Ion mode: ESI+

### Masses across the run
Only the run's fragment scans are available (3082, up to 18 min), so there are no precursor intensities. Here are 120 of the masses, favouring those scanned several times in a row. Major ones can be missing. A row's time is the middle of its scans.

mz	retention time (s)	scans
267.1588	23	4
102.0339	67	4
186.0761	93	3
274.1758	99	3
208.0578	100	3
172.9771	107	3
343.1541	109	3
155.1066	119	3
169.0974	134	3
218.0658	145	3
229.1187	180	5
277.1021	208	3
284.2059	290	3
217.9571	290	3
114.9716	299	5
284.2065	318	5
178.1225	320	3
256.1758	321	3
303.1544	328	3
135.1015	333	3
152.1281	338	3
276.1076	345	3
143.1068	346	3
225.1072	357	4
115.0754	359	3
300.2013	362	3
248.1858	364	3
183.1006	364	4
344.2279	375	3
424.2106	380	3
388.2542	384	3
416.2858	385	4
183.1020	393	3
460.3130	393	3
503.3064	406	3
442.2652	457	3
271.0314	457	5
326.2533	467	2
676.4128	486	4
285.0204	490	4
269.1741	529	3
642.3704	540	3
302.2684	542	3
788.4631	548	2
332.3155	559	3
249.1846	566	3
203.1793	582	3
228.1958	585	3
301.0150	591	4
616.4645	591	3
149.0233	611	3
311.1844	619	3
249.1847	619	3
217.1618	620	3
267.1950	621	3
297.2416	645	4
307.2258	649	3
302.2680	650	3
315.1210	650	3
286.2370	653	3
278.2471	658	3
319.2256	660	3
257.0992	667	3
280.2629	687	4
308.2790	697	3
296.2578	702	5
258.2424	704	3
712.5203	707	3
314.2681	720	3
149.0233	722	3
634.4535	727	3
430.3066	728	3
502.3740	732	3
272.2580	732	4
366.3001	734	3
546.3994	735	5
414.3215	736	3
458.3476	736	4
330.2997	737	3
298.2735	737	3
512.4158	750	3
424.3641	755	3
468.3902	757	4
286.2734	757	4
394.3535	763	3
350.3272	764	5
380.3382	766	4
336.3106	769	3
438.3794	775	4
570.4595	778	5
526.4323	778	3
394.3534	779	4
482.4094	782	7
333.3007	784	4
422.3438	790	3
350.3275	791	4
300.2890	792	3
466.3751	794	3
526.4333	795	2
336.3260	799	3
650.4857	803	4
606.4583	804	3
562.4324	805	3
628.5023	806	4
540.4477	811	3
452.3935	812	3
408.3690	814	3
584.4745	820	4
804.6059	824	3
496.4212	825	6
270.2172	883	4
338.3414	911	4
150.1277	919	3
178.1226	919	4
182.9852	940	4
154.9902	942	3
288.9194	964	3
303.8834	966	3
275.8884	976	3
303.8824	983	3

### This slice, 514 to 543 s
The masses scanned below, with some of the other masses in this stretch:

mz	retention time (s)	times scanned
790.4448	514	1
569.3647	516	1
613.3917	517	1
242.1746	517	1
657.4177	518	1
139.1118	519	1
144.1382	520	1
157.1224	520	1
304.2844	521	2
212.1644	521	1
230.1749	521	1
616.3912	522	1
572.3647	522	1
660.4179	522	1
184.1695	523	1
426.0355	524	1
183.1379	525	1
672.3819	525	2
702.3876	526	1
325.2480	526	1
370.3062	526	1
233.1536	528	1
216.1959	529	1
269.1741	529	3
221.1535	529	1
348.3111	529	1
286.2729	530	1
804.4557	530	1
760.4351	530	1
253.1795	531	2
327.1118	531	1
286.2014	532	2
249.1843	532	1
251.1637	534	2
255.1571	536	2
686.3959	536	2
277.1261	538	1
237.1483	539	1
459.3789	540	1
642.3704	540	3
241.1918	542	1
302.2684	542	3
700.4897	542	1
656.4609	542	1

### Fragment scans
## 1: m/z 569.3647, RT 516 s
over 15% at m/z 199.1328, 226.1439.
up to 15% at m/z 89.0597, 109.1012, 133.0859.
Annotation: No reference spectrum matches. Ranked ion formulas (unconfirmed): C26H53N2O11+ 0.47. By mass alone: 109.1012 C8H13+, 89.0597 C4H9O2+.

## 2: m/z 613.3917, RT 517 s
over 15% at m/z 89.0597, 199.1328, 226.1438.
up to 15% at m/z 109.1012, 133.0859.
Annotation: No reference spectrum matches. Formula: undetermined. By mass alone: 109.1012 C8H13+, 89.0597 C4H9O2+. Often a marker: 89.0597 (polyethylene glycol unit); isomers are possible.

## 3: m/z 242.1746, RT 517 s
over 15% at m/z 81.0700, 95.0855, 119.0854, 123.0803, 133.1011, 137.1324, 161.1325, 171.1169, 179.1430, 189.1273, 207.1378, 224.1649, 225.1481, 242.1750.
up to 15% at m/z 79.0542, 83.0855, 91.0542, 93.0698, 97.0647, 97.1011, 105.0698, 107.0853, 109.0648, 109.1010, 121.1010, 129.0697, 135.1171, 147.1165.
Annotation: Ion formula C13H24NO3+; adduct and structure open.
Fragment ions:
  242.1750 C13H24NO3+ (precursor)
  225.1481 C13H21O3+ loss of NH3
  224.1649 C13H22NO2+ loss of H2O
  207.1378 C13H19O2+ loss of H2O + NH3
  189.1273 C13H17O+ loss of 2 H2O + NH3
  179.1430 C12H19O+ loss of CH5NO2
  171.1169 C13H15+
  161.1325 C12H17+
  147.1165 C11H15+
  137.1324 C10H17+ loss of C3H7NO3
  135.1171 C10H15+ loss of C3H9NO3
  133.1011 C10H13+
  129.0697 C10H9+
  123.0803 C8H11O+ loss of C5H13NO2
  121.1010 C9H13+ loss of C4H11NO3
  119.0854 C9H11+
  109.1010 C8H13+ loss of C5H11NO3
  109.0648 C7H9O+ loss of C6H15NO2
  107.0853 C8H11+ loss of C5H13NO3
  105.0698 C8H9+
  97.1011 C7H13+ loss of C6H11NO3
  97.0647 C6H9O+ loss of C7H15NO2
  95.0855 C7H11+ loss of C6H13NO3
  93.0698 C7H9+ loss of C6H15NO3
  91.0542 C7H7+
  83.0855 C6H11+ loss of C7H13NO3
  81.0700 C6H9+ loss of C7H15NO3
  79.0542 C6H7+ loss of C7H17NO3

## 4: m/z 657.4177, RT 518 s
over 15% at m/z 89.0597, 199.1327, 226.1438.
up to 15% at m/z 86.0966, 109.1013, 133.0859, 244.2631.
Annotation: Ion formula probably C30H61N2O13+. Another ion of the same compound would help confirm this.
Fragment ions:
  244.2631 C15H34NO+
  226.1438 C12H20NO3+
  199.1327 C11H19O3+
  133.0859 C6H13O3+
  109.1013 C8H13+
  89.0597 C4H9O2+
  86.0966 C5H12N+

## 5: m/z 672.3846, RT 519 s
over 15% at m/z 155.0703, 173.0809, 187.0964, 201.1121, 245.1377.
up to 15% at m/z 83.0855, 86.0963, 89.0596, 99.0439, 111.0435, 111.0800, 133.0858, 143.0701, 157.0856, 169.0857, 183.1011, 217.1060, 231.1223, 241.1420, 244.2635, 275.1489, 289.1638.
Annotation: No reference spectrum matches. Ranked ion formulas (unconfirmed): C34H59NO10P+ 0.11. By mass alone: 89.0596 C4H9O2+, 86.0963 C5H12N+, 83.0855 C6H11+.

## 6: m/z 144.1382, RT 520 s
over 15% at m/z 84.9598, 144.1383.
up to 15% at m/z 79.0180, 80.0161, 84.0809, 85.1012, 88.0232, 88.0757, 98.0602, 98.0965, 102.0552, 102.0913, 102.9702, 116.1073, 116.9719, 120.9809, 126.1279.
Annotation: C8H18NO+; most likely C8H17NO as [M+H]+. No structure assigned.

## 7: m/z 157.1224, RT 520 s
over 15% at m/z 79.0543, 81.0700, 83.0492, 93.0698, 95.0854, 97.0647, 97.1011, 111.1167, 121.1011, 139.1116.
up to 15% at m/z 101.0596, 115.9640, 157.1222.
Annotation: C9H17O2+; most likely C9H16O2 as [M+H]+. No structure assigned.
Possible structures for C9H16O2 [M+H]+ (probability):
  Delta-nonalactone, CCCCC1CCCC(=O)O1 31%
  -Nonanolactone, CCCCCC1CCC(=O)O1 10%
  3-Methyl-4-octanolide, CCCCC1OC(=O)CC1C 3%
  none of these 56%
Fragment ions:
  157.1222 C9H17O2+ (precursor)
  139.1116 C9H15O+ loss of H2O
  121.1011 C9H13+ loss of 2 H2O
  111.1167 C8H15+ loss of CH2O2
  101.0596 C5H9O2+ loss of C4H8
  97.1011 C7H13+ loss of C2H4O2
  97.0647 C6H9O+ loss of C3H8O
  95.0854 C7H11+ loss of C2H6O2
  93.0698 C7H9+
  83.0492 C5H7O+ loss of C4H10O
  81.0700 C6H9+ loss of C3H8O2
  79.0543 C6H7+

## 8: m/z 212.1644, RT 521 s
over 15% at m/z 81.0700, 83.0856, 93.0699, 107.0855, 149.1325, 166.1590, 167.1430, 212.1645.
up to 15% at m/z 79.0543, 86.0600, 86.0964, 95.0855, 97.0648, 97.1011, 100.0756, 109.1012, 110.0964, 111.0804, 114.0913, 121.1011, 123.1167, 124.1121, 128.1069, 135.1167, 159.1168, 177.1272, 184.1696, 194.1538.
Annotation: Ion formula C12H22NO2+; adduct and structure open.
Fragment ions:
  212.1645 C12H22NO2+ (precursor)
  194.1538 C12H20NO+ loss of H2O
  184.1696 C11H22NO+ loss of CO
  177.1272 C12H17O+ loss of H2O + NH3
  167.1430 C11H19O+ loss of CH3NO
  166.1590 C11H20N+ loss of CH2O2
  159.1168 C12H15+ loss of 2 H2O + NH3
  149.1325 C11H17+ loss of CH5NO2
  135.1167 C10H15+ loss of C2H7NO2
  128.1069 C7H14NO+ loss of C5H8O
  124.1121 C8H14N+ loss of C4H8O2
  123.1167 C9H15+ loss of C3H7NO2
  121.1011 C9H13+ loss of C3H9NO2
  114.0913 C6H12NO+ loss of C6H10O
  111.0804 C7H11O+ loss of C5H11NO
  110.0964 C7H12N+ loss of C5H10O2
  109.1012 C8H13+ loss of C4H9NO2
  107.0855 C8H11+ loss of C4H11NO2
  100.0756 C5H10NO+ loss of C7H12O
  97.1011 C7H13+ loss of C5H9NO2
  97.0648 C6H9O+ loss of C6H13NO
  95.0855 C7H11+ loss of C5H11NO2
  93.0699 C7H9+ loss of C5H13NO2
  86.0964 C5H12N+ loss of C7H10O2
  86.0600 C4H8NO+ loss of C8H14O
  83.0856 C6H11+ loss of C6H11NO2
  81.0700 C6H9+ loss of C6H13NO2
  79.0543 C6H7+ loss of C6H15NO2

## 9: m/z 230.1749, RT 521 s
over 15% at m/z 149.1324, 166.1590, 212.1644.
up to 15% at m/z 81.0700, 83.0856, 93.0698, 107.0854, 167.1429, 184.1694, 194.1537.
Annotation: C12H24NO3+; most likely C12H23NO3 as [M+H]+. No structure assigned.
Possible structures for C12H23NO3 [M+H]+ (probability):
  12-amino-12-oxododecanoic acid, NC(=O)CCCCCCCCCCC(=O)O (in silico) 21%
  none of these 79%
Fragment ions:
  212.1644 C12H22NO2+ loss of H2O
  194.1537 C12H20NO+ loss of 2 H2O
  184.1694 C11H22NO+ loss of CH2O2
  167.1429 C11H19O+ loss of CH5NO2
  166.1590 C11H20N+ loss of CH2O2 + H2O
  149.1324 C11H17+
  107.0854 C8H11+
  93.0698 C7H9+
  83.0856 C6H11+ loss of C6H13NO3
  81.0700 C6H9+ loss of C6H15NO3

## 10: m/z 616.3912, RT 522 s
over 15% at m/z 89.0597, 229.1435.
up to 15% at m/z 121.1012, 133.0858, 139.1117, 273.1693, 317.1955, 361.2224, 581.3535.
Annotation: C28H58NO13+; most likely C28H54O13 as [M+NH4]+. No structure assigned.
Possible structures for C28H54O13 [M+NH4]+ (probability):
  O=C(CCCCCCCCC(=O)OCCOCCOCCOCCOCCO)OCCOCCOCCOCCO (in silico) 9%
  O=C(O)CCCCCCCCC(=O)OCCOCCOCCOCCOCCOCCOCCOCCOCCO (in silico) 7%
  none of these 84%
Fragment ions:
  581.3535 C28H53O12+ loss of H2O + NH3
  317.1955 C16H29O6+
  273.1693 C14H25O5+
  229.1435 C12H21O4+
  139.1117 C9H15O+
  133.0858 C6H13O3+
  121.1012 C9H13+
  89.0597 C4H9O2+

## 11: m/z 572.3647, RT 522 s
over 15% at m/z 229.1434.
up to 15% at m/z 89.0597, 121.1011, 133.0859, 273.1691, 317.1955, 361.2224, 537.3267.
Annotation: Tentatively O=C(CCCCCCCCC(=O)OCCOCCOCCOCCO)OCCOCCOCCOCCO (C26H50O12, [M+NH4]+).
Possible structures for C26H50O12 [M+NH4]+ (probability):
  O=C(CCCCCCCCC(=O)OCCOCCOCCOCCO)OCCOCCOCCOCCO 67%
  none of these 33%
Fragment ions:
  537.3267 C26H49O11+ loss of H2O + NH3
  273.1691 C14H25O5+
  229.1434 C12H21O4+
  133.0859 C6H13O3+
  121.1011 C9H13+
  89.0597 C4H9O2+

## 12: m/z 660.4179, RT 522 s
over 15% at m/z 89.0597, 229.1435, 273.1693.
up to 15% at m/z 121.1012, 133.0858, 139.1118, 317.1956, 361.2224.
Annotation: C30H62NO14+; most likely C30H58O14 as [M+NH4]+. No structure assigned.
Possible structures for C30H58O14 [M+NH4]+ (probability):
  O=C(CCCCCCCCC(=O)OCCOCCOCCOCCOCCO)OCCOCCOCCOCCOCCO (in silico) 11%
  O=C(O)CCCCCCCCC(=O)OCCOCCOCCOCCOCCOCCOCCOCCOCCOCCO (in silico) 5%
  none of these 84%
Fragment ions:
  361.2224 C18H33O7+
  317.1956 C16H29O6+
  273.1693 C14H25O5+
  229.1435 C12H21O4+
  139.1118 C9H15O+
  133.0858 C6H13O3+
  121.1012 C9H13+
  89.0597 C4H9O2+

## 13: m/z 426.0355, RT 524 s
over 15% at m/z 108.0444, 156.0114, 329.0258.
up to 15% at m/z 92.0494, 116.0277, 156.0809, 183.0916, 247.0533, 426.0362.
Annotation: C15H16N5O4S3+; most likely C15H15N5O4S3 as [M+H]+. No structure assigned.
Possible structures for C15H15N5O4S3 [M+H]+ (probability):
  Cc1nnc(NS(=O)(=O)c2ccc(NS(=O)(=O)c3ccc(N)cc3)cc2)s1 (in silico) 22%
  none of these 78%
Fragment ions:
  426.0362 C15H16N5O4S3+ (precursor)
  329.0258 C10H11N5O4S2+•
  247.0533 C12H11N2O2S+ loss of C3H5N3O2S2
  156.0809 C11H10N+
  156.0114 C6H6NO2S+
  116.0277 C3H6N3S+
  108.0444 C6H6NO+
  92.0494 C6H6N+

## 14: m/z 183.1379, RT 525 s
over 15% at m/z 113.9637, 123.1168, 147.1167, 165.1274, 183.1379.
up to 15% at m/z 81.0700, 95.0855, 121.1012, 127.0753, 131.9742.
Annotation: C11H19O2+; most likely C11H18O2 as [M+H]+. No structure assigned.
Possible structures for C11H18O2 [M+H]+ (probability):
  CC1(C)CCCC2(C)OC(=O)CC12 9%
  6-(3-hexenyl)tetrahydro-2H-pyran-2-one, CCC=CCCC1CCCC(=O)O1 7%
  none of these 84%
Fragment ions:
  183.1379 C11H19O2+ (precursor)
  165.1274 C11H17O+ loss of H2O
  147.1167 C11H15+ loss of 2 H2O
  127.0753 C7H11O2+ loss of C4H8
  123.1168 C9H15+ loss of C2H4O2
  121.1012 C9H13+ loss of C2H6O2
  95.0855 C7H11+ loss of C4H8O2
  81.0700 C6H9+ loss of C5H10O2

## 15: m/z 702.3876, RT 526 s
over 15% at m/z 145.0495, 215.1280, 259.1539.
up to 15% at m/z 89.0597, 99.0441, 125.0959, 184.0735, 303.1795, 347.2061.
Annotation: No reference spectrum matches. Ranked ion formulas (unconfirmed): C31H60NO16+ 0.36. By mass alone: 89.0597 C4H9O2+.

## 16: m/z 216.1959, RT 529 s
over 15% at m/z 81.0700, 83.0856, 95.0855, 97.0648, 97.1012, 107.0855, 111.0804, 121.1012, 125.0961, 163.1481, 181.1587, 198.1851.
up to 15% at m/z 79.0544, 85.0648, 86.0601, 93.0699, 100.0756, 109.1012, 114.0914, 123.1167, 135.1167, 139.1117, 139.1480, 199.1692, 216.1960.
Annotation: Ion formula C12H26NO2+; adduct and structure open.
Fragment ions:
  216.1960 C12H26NO2+ (precursor)
  199.1692 C12H23O2+ loss of NH3
  198.1851 C12H24NO+ loss of H2O
  181.1587 C12H21O+ loss of H2O + NH3
  163.1481 C12H19+ loss of 2 H2O + NH3
  139.1480 C10H19+ loss of C2H7NO2
  139.1117 C9H15O+
  135.1167 C10H15+
  123.1167 C9H15+
  121.1012 C9H13+
  114.0914 C6H12NO+ loss of C6H14O
  111.0804 C7H11O+
  109.1012 C8H13+
  107.0855 C8H11+
  100.0756 C5H10NO+ loss of C7H16O
  97.1012 C7H13+ loss of C5H13NO2
  97.0648 C6H9O+
  95.0855 C7H11+
  93.0699 C7H9+
  86.0601 C4H8NO+ loss of C8H18O
  85.0648 C5H9O+ loss of C7H17NO
  83.0856 C6H11+ loss of C6H15NO2
  81.0700 C6H9+
  79.0544 C6H7+

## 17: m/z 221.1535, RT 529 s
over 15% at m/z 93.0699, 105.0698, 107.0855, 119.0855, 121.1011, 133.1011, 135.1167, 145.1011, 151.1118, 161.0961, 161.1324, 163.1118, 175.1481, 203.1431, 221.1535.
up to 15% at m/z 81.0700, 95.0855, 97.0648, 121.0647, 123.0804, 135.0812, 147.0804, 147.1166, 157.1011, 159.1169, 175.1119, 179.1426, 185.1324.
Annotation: Ion formula C14H21O2+; adduct and structure open.
Fragment ions:
  221.1535 C14H21O2+ (precursor)
  203.1431 C14H19O+ loss of H2O
  185.1324 C14H17+ loss of 2 H2O
  179.1426 C12H19O+ loss of C2H2O
  175.1481 C13H19+ loss of CH2O2
  175.1119 C12H15O+ loss of C2H6O
  163.1118 C11H15O+ loss of C3H6O
  161.1324 C12H17+ loss of C2H4O2
  161.0961 C11H13O+ loss of C3H8O
  159.1169 C12H15+ loss of C2H6O2
  157.1011 C12H13+
  151.1118 C10H15O+ loss of C4H6O
  147.1166 C11H15+ loss of C3H6O2
  147.0804 C10H11O+ loss of C4H10O
  145.1011 C11H13+ loss of C3H8O2
  135.1167 C10H15+ loss of C4H6O2
  135.0812 C9H11O+ loss of C5H10O
  133.1011 C10H13+ loss of C4H8O2
  123.0804 C8H11O+ loss of C6H10O
  121.1011 C9H13+ loss of C5H8O2
  121.0647 C8H9O+ loss of C6H12O
  119.0855 C9H11+ loss of C5H10O2
  107.0855 C8H11+ loss of C6H10O2
  105.0698 C8H9+ loss of C6H12O2
  97.0648 C6H9O+ loss of C8H12O
  95.0855 C7H11+ loss of C7H10O2
  93.0699 C7H9+ loss of C7H12O2
  81.0700 C6H9+ loss of C8H12O2

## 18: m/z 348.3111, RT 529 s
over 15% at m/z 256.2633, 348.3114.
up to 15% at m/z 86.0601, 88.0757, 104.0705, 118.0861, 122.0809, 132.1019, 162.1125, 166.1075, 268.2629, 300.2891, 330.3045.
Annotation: Ion formula C19H42NO4+; adduct and structure open.
Fragment ions:
  348.3114 C19H42NO4+ (precursor)
  300.2891 C18H38NO2+ loss of CH4O2
  268.2629 C17H34NO+
  256.2633 C16H34NO+ loss of C3H8O3
  166.1075 C6H16NO4+ loss of C13H26
  162.1125 C7H16NO3+ loss of C12H26O
  132.1019 C6H14NO2+
  122.0809 C4H12NO3+
  118.0861 C5H12NO2+
  104.0705 C4H10NO2+
  88.0757 C4H10NO+
  86.0601 C4H8NO+

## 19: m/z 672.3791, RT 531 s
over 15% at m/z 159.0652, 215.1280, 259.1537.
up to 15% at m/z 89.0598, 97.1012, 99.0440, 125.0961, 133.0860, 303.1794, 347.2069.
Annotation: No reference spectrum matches. Ranked ion formulas (unconfirmed): C30H58NO15+ 0.70. The first would be C30H54O15 as [M+NH4]+. Assuming C30H58NO15+: assigned product ions: 347.2069 C17H31O7+, 303.1794 C15H27O6+, 259.1537 C13H23O5+, 215.1280 C11H19O4+, 159.0652 C7H11O4+, 133.0860 C6H13O3+, 125.0961 C8H13O+, 99.0440 C5H7O2+, 97.1012 C7H13+, 89.0598 C4H9O2+.

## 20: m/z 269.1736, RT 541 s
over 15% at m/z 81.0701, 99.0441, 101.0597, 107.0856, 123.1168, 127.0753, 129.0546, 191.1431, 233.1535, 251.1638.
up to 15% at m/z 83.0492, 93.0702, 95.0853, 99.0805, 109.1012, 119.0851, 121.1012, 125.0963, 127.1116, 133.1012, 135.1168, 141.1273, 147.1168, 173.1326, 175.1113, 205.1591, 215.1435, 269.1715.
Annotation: Ion formula C15H25O4+; adduct and structure open.
Fragment ions:
  251.1638 C15H23O3+ loss of H2O
  233.1535 C15H21O2+ loss of 2 H2O
  215.1435 C15H19O+ loss of 3 H2O
  205.1591 C14H21O+ loss of CH2O2 + H2O
  191.1431 C13H19O+ loss of C2H6O3
  175.1113 C12H15O+
  173.1326 C13H17+
  147.1168 C11H15+ loss of C4H10O4
  141.1273 C9H17O+ loss of C6H8O3
  135.1168 C10H15+ loss of C5H10O4
  133.1012 C10H13+ loss of C5H12O4
  129.0546 C6H9O3+ loss of C9H16O
  127.1116 C8H15O+ loss of C7H10O3
  127.0753 C7H11O2+ loss of C8H14O2
  125.0963 C8H13O+ loss of C7H12O3
  123.1168 C9H15+ loss of C6H10O4
  121.1012 C9H13+ loss of C6H12O4
  119.0851 C9H11+ loss of C6H14O4
  109.1012 C8H13+ loss of C7H12O4
  107.0856 C8H11+ loss of C7H14O4
  101.0597 C5H9O2+ loss of C10H16O2
  99.0805 C6H11O+ loss of C9H14O3
  99.0441 C5H7O2+ loss of C10H18O2
  95.0853 C7H11+ loss of C8H14O4
  93.0702 C7H9+ loss of C8H16O4
  83.0492 C5H7O+ loss of C10H18O3
  81.0701 C6H9+ loss of C9H16O4

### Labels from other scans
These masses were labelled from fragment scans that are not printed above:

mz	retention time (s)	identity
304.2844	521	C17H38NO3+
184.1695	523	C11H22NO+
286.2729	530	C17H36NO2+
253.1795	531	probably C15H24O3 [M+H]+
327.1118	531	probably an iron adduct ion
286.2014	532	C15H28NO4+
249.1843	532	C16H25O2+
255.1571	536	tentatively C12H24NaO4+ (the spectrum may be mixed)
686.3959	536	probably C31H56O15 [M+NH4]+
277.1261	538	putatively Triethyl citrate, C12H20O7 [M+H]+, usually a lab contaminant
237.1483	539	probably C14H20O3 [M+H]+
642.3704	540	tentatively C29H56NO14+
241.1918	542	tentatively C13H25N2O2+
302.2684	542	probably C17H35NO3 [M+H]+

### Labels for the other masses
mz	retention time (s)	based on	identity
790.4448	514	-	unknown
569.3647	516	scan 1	unknown
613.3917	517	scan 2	unknown
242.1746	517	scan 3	C13H24NO3+
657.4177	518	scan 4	tentatively C30H61N2O13+
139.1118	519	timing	probably [M+H-H2O]+ of the molecule that gives 157.1224 (C9H16O2)
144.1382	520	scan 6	probably C8H17NO [M+H]+
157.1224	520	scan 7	probably C9H16O2 [M+H]+
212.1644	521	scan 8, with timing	probably [M+H-H2O]+ of the molecule that gives 230.1749 (C12H23NO3)
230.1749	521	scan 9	probably C12H23NO3 [M+H]+
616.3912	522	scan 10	probably C28H54O13 [M+NH4]+
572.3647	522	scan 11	tentatively O=C(CCCCCCCCC(=O)OCCOCCOCCOCCO)OCCOCCOCCOCCO, C26H50O12 [M+NH4]+, usually a lab contaminant
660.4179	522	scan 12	probably C30H58O14 [M+NH4]+
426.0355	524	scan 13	probably C15H15N5O4S3 [M+H]+
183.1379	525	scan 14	probably C11H18O2 [M+H]+
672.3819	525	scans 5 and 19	unknown
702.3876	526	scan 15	unknown
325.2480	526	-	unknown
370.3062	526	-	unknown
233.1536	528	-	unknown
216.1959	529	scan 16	C12H26NO2+
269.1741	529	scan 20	C15H25O4+
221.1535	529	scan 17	C14H21O2+
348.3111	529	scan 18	C19H42NO4+
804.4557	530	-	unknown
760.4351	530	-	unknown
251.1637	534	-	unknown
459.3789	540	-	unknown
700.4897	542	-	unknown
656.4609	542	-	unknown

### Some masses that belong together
- At 520 s, 2 masses probably come from one molecule, C9H16O2: 157.1224 [M+H]+ and 139.1118 [M+H-H2O]+.
- At 521 s, 2 masses probably come from one molecule, C12H23NO3: 230.1749 [M+H]+ and 212.1644 [M+H-H2O]+.